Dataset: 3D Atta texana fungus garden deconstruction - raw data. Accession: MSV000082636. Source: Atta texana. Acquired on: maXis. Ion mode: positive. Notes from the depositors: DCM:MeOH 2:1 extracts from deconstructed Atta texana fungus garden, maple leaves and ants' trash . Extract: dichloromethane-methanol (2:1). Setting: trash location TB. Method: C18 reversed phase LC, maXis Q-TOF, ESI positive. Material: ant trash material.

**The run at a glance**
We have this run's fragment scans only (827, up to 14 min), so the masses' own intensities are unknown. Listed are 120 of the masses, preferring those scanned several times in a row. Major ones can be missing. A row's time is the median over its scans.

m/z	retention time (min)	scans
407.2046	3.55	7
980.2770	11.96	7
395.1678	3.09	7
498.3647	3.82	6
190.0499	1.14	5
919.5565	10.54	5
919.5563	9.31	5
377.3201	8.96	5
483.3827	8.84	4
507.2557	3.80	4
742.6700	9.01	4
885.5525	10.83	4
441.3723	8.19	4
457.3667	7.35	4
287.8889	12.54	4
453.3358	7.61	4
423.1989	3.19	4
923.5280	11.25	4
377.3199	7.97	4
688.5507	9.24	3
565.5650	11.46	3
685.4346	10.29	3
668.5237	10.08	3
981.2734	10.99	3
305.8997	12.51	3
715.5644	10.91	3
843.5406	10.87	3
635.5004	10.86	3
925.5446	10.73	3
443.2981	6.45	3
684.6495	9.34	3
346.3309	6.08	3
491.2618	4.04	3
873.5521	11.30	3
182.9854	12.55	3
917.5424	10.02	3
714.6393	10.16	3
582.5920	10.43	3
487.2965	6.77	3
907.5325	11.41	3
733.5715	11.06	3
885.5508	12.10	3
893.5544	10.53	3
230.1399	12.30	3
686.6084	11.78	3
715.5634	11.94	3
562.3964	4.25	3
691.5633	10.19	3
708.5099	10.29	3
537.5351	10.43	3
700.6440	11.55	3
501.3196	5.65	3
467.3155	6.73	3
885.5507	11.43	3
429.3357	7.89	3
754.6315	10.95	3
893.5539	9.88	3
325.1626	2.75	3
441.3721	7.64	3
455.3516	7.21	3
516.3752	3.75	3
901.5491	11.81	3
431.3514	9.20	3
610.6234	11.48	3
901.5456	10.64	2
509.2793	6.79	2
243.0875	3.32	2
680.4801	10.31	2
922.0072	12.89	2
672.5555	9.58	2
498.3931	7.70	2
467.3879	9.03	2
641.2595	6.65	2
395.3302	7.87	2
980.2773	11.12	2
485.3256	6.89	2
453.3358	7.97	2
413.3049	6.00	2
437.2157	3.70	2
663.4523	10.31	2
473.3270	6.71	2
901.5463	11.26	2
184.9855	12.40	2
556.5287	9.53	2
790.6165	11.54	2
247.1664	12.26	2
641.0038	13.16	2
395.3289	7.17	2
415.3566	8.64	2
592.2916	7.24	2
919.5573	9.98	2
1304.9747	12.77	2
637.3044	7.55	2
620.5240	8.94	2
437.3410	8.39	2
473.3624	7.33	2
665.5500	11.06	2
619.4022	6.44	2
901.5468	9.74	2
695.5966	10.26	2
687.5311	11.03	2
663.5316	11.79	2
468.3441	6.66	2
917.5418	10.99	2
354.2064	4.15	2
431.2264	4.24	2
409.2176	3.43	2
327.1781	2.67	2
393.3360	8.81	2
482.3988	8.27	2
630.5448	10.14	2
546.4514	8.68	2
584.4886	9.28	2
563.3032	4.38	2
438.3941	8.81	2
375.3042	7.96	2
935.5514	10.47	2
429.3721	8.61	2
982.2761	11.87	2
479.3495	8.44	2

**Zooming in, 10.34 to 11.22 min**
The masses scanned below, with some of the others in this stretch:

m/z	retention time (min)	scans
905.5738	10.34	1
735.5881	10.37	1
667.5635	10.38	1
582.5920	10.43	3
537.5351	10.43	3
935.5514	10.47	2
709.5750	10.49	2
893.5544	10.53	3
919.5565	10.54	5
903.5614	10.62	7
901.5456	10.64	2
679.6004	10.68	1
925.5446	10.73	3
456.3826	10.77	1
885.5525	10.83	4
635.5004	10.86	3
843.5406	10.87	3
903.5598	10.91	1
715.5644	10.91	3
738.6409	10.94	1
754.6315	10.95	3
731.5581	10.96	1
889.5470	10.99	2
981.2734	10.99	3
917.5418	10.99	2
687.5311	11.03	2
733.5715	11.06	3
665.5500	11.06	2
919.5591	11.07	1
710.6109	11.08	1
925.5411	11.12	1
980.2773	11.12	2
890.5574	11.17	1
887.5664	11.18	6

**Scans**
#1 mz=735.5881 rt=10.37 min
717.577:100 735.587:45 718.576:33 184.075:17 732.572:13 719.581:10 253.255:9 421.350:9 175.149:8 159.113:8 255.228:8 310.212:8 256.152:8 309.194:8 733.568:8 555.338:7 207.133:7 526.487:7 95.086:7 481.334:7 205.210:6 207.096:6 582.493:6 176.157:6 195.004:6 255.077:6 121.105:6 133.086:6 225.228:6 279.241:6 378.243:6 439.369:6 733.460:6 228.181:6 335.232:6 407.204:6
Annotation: Tentative composition C43H79N2O7+.
Peaks:
- m/z 95.086 C7H11+
- m/z 159.113 C7H15N2O2+
- m/z 255.077 C14H11N2O3+
- m/z 279.241 C17H31N2O+
- m/z 335.232 C19H31N2O3+
- m/z 378.243 C25H32NO2+
- m/z 421.350 C23H49O6+
- m/z 717.577 C43H77N2O6+ (loss of H2O)
- m/z 735.587 precursor

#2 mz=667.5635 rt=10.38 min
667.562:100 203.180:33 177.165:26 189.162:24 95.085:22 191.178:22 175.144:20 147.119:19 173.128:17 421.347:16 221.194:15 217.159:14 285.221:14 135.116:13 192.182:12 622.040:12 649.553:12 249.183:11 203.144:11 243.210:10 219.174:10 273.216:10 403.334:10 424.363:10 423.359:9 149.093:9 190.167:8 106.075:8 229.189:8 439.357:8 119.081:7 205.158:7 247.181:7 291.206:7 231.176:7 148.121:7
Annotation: Tentative composition C44H75O4+.

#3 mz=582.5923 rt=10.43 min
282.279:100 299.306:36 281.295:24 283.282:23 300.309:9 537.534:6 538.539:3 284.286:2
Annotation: [M+NH4]+ of C36H72N2O2; probably N-[2-(hexadecanoylamino)ethyl]octadecanamide, CCCCCCCCCCCCCCCCCC(=O)NCCNC(=O)CCCCCCCCCCCCCCC or a near isomer.
Peaks:
- m/z 281.295 C18H37N2+
- m/z 282.279 C18H36NO+
- m/z 299.306 C18H39N2O+
- m/z 537.534 C34H69N2O2+ (loss of C2H7N)

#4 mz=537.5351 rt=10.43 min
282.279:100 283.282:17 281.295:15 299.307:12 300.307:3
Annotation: Tentatively N-[2-(hexadecanoylamino)ethyl]hexadecanamide, CCCCCCCCCCCCCCCC(=O)NCCNC(=O)CCCCCCCCCCCCCCC or a related isomer (C34H68N2O2, [M+H]+). Likely class: Fatty Acyls.
Peaks:
- m/z 281.295 C18H37N2+
- m/z 282.279 C18H36NO+

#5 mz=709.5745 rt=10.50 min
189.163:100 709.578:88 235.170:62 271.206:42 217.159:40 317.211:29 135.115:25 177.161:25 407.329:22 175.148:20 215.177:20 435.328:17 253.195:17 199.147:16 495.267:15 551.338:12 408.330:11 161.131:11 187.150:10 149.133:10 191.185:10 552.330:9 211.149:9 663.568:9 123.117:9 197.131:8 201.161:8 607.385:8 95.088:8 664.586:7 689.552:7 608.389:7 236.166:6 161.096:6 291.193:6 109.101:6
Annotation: Tentative composition C46H77O5+. This scan alone may not settle the call.
Peaks:
- m/z 109.101 C8H13+
- m/z 123.117 C9H15+
- m/z 149.133 C11H17+
- m/z 161.096 C11H13O+
- m/z 175.148 C13H19+
- m/z 189.163 C14H21+
- m/z 211.149 C16H19+
- m/z 217.159 C15H21O+
- m/z 253.195 C19H25+
- m/z 271.206 C19H27O+
- m/z 317.211 C20H29O3+
- m/z 407.329 C29H43O+
- m/z 663.568 C45H75O3+ (loss of CH2O2)
- m/z 709.578 precursor
Chance of each structure for C46H76O5 [M+H]+:
- C=C(C)C12CC(OC(=O)CCCCCCCCCCCCCCC)C3(CCC4(C)C(CCC5C6(C)CCC(O)C(C)(C)C6CCC54C)C13)C(=O)O2 (16%)
- other (84%)

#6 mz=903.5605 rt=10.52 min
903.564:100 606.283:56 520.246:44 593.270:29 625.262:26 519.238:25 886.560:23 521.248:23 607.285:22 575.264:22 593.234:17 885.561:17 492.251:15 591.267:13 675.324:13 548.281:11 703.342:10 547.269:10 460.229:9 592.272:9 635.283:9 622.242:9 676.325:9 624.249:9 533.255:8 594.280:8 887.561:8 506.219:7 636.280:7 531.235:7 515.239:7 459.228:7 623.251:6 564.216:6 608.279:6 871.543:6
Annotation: Likely formula C55H74N4O7 ([M+H]+, ion C55H75N4O7+).
Peaks:
- m/z 459.228 C28H31N2O4+
- m/z 460.229 C23H32N4O6+•
- m/z 506.219 C29H32NO7+
- m/z 515.239 C30H33N3O5+•
- m/z 531.235 C32H35O7+
- m/z 548.281 C36H38NO4+
- m/z 564.216 C35H32O7+•
- m/z 575.264 C35H35N4O4+
- m/z 594.280 C35H38N4O5+•
- m/z 606.283 C38H40NO6+
- m/z 608.279 C38H40O7+•
- m/z 622.242 C35H34N4O7+•
- m/z 623.251 C35H35N4O7+
- m/z 625.262 C35H37N4O7+
- m/z 635.283 C37H39N4O6+
- m/z 636.280 C38H40N2O7+•
- m/z 676.325 C42H46NO7+
- m/z 886.560 C55H74N4O6+•
- m/z 903.564 precursor

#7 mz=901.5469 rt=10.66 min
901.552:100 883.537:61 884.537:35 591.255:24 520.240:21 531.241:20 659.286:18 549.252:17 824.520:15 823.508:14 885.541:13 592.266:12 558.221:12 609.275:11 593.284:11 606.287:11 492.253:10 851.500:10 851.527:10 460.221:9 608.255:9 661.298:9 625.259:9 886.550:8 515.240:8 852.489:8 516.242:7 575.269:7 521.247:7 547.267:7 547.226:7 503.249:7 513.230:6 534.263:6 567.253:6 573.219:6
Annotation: Tentative composition C55H73N4O7+. This scan alone may not settle the call.
Peaks:
- m/z 460.221 C27H30N3O4+
- m/z 492.253 C33H34NO3+
- m/z 503.249 C25H35N4O7+
- m/z 513.230 C33H29N4O2+
- m/z 515.240 C30H33N3O5+•
- m/z 516.242 C34H32N2O3+•
- m/z 520.240 C38H32O2+•
- m/z 521.247 C38H33O2+
- m/z 531.241 C33H31N4O3+
- m/z 534.263 C35H36NO4+
- m/z 549.252 C33H33N4O4+
- m/z 558.221 C31H32N3O7+
- m/z 567.253 C39H35O4+
- m/z 575.269 C37H37NO5+•
- m/z 592.266 C37H38NO6+
- m/z 606.287 C38H40NO6+
- m/z 659.286 C39H39N4O6+
- m/z 661.298 C39H41N4O6+
- m/z 823.508 C50H69N3O7+•
- m/z 851.527 C51H71N4O7+ (loss of C4H2)
- m/z 883.537 C55H71N4O6+ (loss of H2O)
- m/z 901.552 precursor

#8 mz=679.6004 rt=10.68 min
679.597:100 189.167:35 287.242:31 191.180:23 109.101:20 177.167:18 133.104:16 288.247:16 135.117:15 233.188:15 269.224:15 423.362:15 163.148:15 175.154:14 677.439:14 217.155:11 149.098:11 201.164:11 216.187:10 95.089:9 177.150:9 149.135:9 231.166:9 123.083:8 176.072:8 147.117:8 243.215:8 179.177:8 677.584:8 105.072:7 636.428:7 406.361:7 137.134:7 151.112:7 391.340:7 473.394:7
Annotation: Small ions: 163.148 C12H19+, 151.112 C10H15O+, 147.117 C11H15+, 135.117 C10H15+, 109.101 C8H13+. No confident formula. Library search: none.

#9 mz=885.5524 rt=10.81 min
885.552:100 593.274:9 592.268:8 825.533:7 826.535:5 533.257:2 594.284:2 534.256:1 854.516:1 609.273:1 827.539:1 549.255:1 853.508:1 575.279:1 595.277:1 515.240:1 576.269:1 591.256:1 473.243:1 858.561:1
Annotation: Tentative composition C55H73N4O6+. This scan alone may not settle the call.
Peaks:
- m/z 473.243 C29H33N2O4+
- m/z 515.240 C32H35O6+
- m/z 533.257 C33H33N4O3+
- m/z 534.256 C39H34O2+•
- m/z 575.279 C38H39O5+
- m/z 592.268 C37H38NO6+
- m/z 593.274 C35H37N4O5+
- m/z 594.284 C37H40NO6+
- m/z 609.273 C35H37N4O6+
- m/z 825.533 C53H69N4O4+ (loss of C2H4O2)
- m/z 885.552 precursor

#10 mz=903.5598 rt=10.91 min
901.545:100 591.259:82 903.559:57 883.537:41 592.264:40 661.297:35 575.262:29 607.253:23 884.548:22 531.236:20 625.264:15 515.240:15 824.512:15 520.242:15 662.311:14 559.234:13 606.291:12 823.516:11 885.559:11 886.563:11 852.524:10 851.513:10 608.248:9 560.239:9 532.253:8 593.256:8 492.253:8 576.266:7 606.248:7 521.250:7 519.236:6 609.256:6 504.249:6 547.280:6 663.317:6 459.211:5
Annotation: Likely formula C55H74N4O7 ([M+H]+, ion C55H75N4O7+). This scan alone may not settle the call.
Peaks:
- m/z 492.253 C33H34NO3+
- m/z 504.249 C29H34N3O5+
- m/z 515.240 C32H35O6+
- m/z 520.242 C29H34N3O6+
- m/z 521.250 C31H37O7+
- m/z 547.280 C32H39N2O6+
- m/z 559.234 C34H31N4O4+
- m/z 560.239 C31H34N3O7+
- m/z 591.259 C35H35N4O5+
- m/z 593.256 C37H37O7+
- m/z 606.248 C37H36NO7+
- m/z 607.253 C35H35N4O6+
- m/z 625.264 C35H37N4O7+
- m/z 662.311 C41H44NO7+
- m/z 823.516 C53H67N4O4+
- m/z 851.513 C54H67N4O5+
- m/z 884.548 C55H72N4O6+•
- m/z 886.563 C55H74N4O6+•
- m/z 903.559 precursor

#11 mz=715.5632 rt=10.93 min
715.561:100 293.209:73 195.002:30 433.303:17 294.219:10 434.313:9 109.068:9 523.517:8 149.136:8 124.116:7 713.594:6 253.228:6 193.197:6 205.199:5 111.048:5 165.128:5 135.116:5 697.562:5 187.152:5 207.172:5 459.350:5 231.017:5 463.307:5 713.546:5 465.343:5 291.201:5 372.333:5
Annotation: Tentative composition C46H76NaO4+.
Peaks:
- m/z 135.116 C10H15+
- m/z 207.172 C12H24NaO+
- m/z 293.209 C16H30NaO3+
- m/z 294.219 C18H30O3+•
- m/z 715.561 precursor

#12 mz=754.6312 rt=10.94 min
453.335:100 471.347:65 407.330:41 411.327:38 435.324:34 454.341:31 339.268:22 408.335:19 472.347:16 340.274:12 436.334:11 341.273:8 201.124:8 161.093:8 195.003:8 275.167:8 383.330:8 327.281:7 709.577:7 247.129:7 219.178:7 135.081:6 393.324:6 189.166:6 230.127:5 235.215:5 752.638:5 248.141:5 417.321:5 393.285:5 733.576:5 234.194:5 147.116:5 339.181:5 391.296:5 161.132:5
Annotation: Likely formula C48H80O5 ([M+NH4]+, ion C48H84NO5+).
Peaks:
- m/z 135.081 C9H11O+
- m/z 147.116 C11H15+
- m/z 161.132 C12H17+
- m/z 339.268 C24H35O+
- m/z 340.274 C24H36O+•
- m/z 383.330 C27H43O+
- m/z 407.330 C29H43O+
- m/z 411.327 C28H43O2+
- m/z 436.334 C30H44O2+•
- m/z 453.335 C30H45O3+
- m/z 471.347 C30H47O4+
- m/z 709.577 C46H77O5+ (loss of C2H7N)
Chance of each structure for C48H80O5 [M+NH4]+:
- CCCCCCCCCCCCCCCCCC(=O)OC1CCC2(C)C(CCC3(C)C2C(=O)C=C2C4CC(C)(C(=O)O)CCC4(C)CCC23C)C1(C)C (23%)
- other (77%)

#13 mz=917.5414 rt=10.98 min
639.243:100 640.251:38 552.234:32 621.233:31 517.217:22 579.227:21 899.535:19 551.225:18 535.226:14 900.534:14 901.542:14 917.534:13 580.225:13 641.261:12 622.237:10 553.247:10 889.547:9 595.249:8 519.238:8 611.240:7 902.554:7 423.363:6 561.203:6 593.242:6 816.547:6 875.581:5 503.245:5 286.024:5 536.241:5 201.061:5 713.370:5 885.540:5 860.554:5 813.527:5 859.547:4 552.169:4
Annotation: Tentative composition C55H73N4O8+.
Peaks:
- m/z 423.363 C30H47O+
- m/z 551.225 C29H33N3O8+•
- m/z 552.234 C29H34N3O8+
- m/z 561.203 C34H29N2O6+
- m/z 579.227 C35H33NO7+•
- m/z 611.240 C35H35N2O8+
- m/z 621.233 C35H33N4O7+
- m/z 639.243 C35H35N4O8+
- m/z 640.251 C35H36N4O8+•
- m/z 641.261 C35H37N4O8+
- m/z 713.370 C44H49N4O5+
- m/z 889.547 C54H73N4O7+ (loss of CO)
- m/z 899.535 C55H71N4O7+ (loss of H2O)
- m/z 900.534 C55H72N4O7+•
- m/z 917.534 precursor

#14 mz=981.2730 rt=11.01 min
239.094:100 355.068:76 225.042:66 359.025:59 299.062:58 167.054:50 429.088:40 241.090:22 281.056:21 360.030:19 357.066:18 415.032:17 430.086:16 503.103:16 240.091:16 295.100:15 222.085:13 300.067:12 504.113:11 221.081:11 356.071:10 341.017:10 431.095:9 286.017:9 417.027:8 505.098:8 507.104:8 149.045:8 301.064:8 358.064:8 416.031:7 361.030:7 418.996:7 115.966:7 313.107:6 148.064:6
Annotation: Reads as siloxane background ion.

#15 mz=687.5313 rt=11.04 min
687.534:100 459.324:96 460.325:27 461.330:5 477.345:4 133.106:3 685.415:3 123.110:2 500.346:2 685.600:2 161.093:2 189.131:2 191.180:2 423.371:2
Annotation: Likely formula C44H72O4 ([M+Na]+, ion C44H72NaO4+). This ion alone may not settle the call.
Peaks:
- m/z 459.324 C30H44NaO2+
- m/z 687.534 precursor

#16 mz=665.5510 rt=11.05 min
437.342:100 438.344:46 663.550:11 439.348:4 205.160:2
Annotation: Elutes with scan 15, and together they fit one molecule, C44H72O4, as [M+Na]+ there and [M+H]+ here. That would make the ion C44H73O4+.
Peaks:
- m/z 437.342 C30H45O2+

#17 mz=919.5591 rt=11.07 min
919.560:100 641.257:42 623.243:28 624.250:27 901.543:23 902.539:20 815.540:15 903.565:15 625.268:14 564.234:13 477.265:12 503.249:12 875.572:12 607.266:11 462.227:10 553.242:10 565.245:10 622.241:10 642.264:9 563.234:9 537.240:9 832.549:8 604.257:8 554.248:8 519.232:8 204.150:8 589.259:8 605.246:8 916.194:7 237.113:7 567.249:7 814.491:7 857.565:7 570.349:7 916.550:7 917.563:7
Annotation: Likely formula C55H74N4O8 ([M+H]+, ion C55H75N4O8+). This scan alone may not settle the call.
Peaks:
- m/z 204.150 C12H18N3+
- m/z 462.227 C28H32NO5+
- m/z 537.240 C33H33N2O5+
- m/z 553.242 C32H33N4O5+
- m/z 554.248 C29H36N3O8+
- m/z 564.234 C30H34N3O8+
- m/z 565.245 C33H33N4O5+
- m/z 567.249 C34H35N2O6+
- m/z 570.349 C39H44N3O+
- m/z 589.259 C38H37O6+
- m/z 604.257 C37H36N2O6+•
- m/z 607.266 C38H39O7+
- m/z 622.241 C37H36NO8+
- m/z 625.268 C35H37N4O7+
- m/z 875.572 C54H75N4O6+ (loss of CO2)
- m/z 901.543 C55H73N4O7+ (loss of H2O)
- m/z 919.560 precursor
Chance of each structure for C55H74N4O8 [M+H]+:
- C=CC1=C(C)C2=NC1=CC1=NC(=C(CC)C1=CO)C=C1N=C(C(C(=O)O)=C1C)C(C(O)(O)C(C)=O)=C1NC(=C2)C(C)C1CCC(=O)OCC=C(C)CCCC(C)CCCC(C)CCCC(C)C (22%)
- CCc1c(C=O)c2cc3[nH]c(cc4nc(c5c6nc(cc1[nH]2)C(C)=C6C(=O)C5C(=O)OC)C(CCC(=O)OCC=C(C)CCCC(C)CCCC(C)CCCC(C)C)C4C)c(C)c3C(O)CO (in silico) (3%)
- other (75%)

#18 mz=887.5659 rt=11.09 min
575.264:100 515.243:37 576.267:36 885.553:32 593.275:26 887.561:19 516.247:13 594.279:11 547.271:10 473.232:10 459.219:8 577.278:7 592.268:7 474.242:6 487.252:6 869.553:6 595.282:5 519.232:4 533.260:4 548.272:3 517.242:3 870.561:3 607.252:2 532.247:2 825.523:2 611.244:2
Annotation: Tentative composition C55H75N4O6+. Likely class: Tetrapyrroles and derivatives. This scan alone may not settle the call.
Peaks:
- m/z 474.242 C33H32NO2+
- m/z 487.252 C25H35N4O6+
- m/z 547.271 C34H35N4O3+
- m/z 575.264 C35H35N4O4+
- m/z 577.278 C35H37N4O4+
- m/z 592.268 C37H38NO6+
- m/z 593.275 C35H37N4O5+
- m/z 869.553 C55H73N4O5+ (loss of H2O)
- m/z 887.561 precursor

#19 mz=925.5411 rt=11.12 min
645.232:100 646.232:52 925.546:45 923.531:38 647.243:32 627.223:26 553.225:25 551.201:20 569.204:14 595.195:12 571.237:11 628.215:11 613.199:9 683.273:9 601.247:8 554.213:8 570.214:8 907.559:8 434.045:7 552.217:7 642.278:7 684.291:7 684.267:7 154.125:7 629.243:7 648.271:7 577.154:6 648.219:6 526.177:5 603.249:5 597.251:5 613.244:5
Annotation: Likely formula C55H74N4O7 ([M+Na]+, ion C55H74N4NaO7+). This ion alone may not settle the call.
Peaks:
- m/z 551.201 C32H32NaO7+
- m/z 554.213 C31H33NNaO7+
- m/z 571.237 C37H33NO5+•
- m/z 601.247 C36H33N4O5+
- m/z 603.249 C37H35N2O6+
- m/z 613.244 C35H34N4NaO5+
- m/z 627.223 C35H32N4NaO6+
- m/z 628.215 C36H33N2NaO7+•
- m/z 645.232 C35H34N4NaO7+
- m/z 648.271 C38H38N3O7+
- m/z 683.273 C40H40N2NaO7+
- m/z 684.267 C39H39N3NaO7+
- m/z 684.291 C41H43NNaO7+
- m/z 925.546 precursor

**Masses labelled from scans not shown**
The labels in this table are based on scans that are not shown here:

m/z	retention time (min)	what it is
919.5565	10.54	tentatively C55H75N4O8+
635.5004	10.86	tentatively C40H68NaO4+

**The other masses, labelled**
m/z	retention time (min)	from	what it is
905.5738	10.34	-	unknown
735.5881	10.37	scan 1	tentatively C43H79N2O7+
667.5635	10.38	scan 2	tentatively C44H75O4+
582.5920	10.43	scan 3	likely N-[2-(hexadecanoylamino)ethyl]octadecanamide or an isomer, C36H72N2O2 [M+NH4]+, usually a lab contaminant
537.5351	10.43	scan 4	tentatively N-[2-(hexadecanoylamino)ethyl]hexadecanamide or an isomer, C34H68N2O2 [M+H]+, usually a lab contaminant
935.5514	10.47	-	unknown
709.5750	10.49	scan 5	tentatively C46H77O5+
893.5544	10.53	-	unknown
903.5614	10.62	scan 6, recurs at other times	probably C55H74N4O7 [M+H]+ (perhaps background, or a peak's tail)
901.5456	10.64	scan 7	tentatively C55H73N4O7+
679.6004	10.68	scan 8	unknown
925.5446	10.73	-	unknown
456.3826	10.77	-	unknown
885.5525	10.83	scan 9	tentatively C55H73N4O6+
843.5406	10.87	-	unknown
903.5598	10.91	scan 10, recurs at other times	probably C55H74N4O7 [M+H]+ (perhaps background, or a peak's tail)
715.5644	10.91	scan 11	tentatively C46H76NaO4+
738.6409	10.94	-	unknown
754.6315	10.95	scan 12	probably C48H80O5 [M+NH4]+
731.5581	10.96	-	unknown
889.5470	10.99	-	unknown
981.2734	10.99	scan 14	probably a siloxane background ion
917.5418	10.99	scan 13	tentatively C55H73N4O8+
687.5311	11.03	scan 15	probably C44H72O4 [M+Na]+
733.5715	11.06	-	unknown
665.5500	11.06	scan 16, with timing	probably [M+H]+ of the molecule that gives 687.5311 (C44H72O4)
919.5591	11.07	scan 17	probably C55H74N4O8 [M+H]+
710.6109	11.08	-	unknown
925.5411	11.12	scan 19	probably C55H74N4O7 [M+Na]+
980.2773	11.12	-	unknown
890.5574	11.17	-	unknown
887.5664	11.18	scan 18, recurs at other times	tentatively C55H75N4O6+ (perhaps background, or a peak's tail)

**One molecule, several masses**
- At 11.03 min, 2 masses probably come from one molecule, C44H72O4: 687.5311 [M+Na]+ and 665.5500 [M+H]+.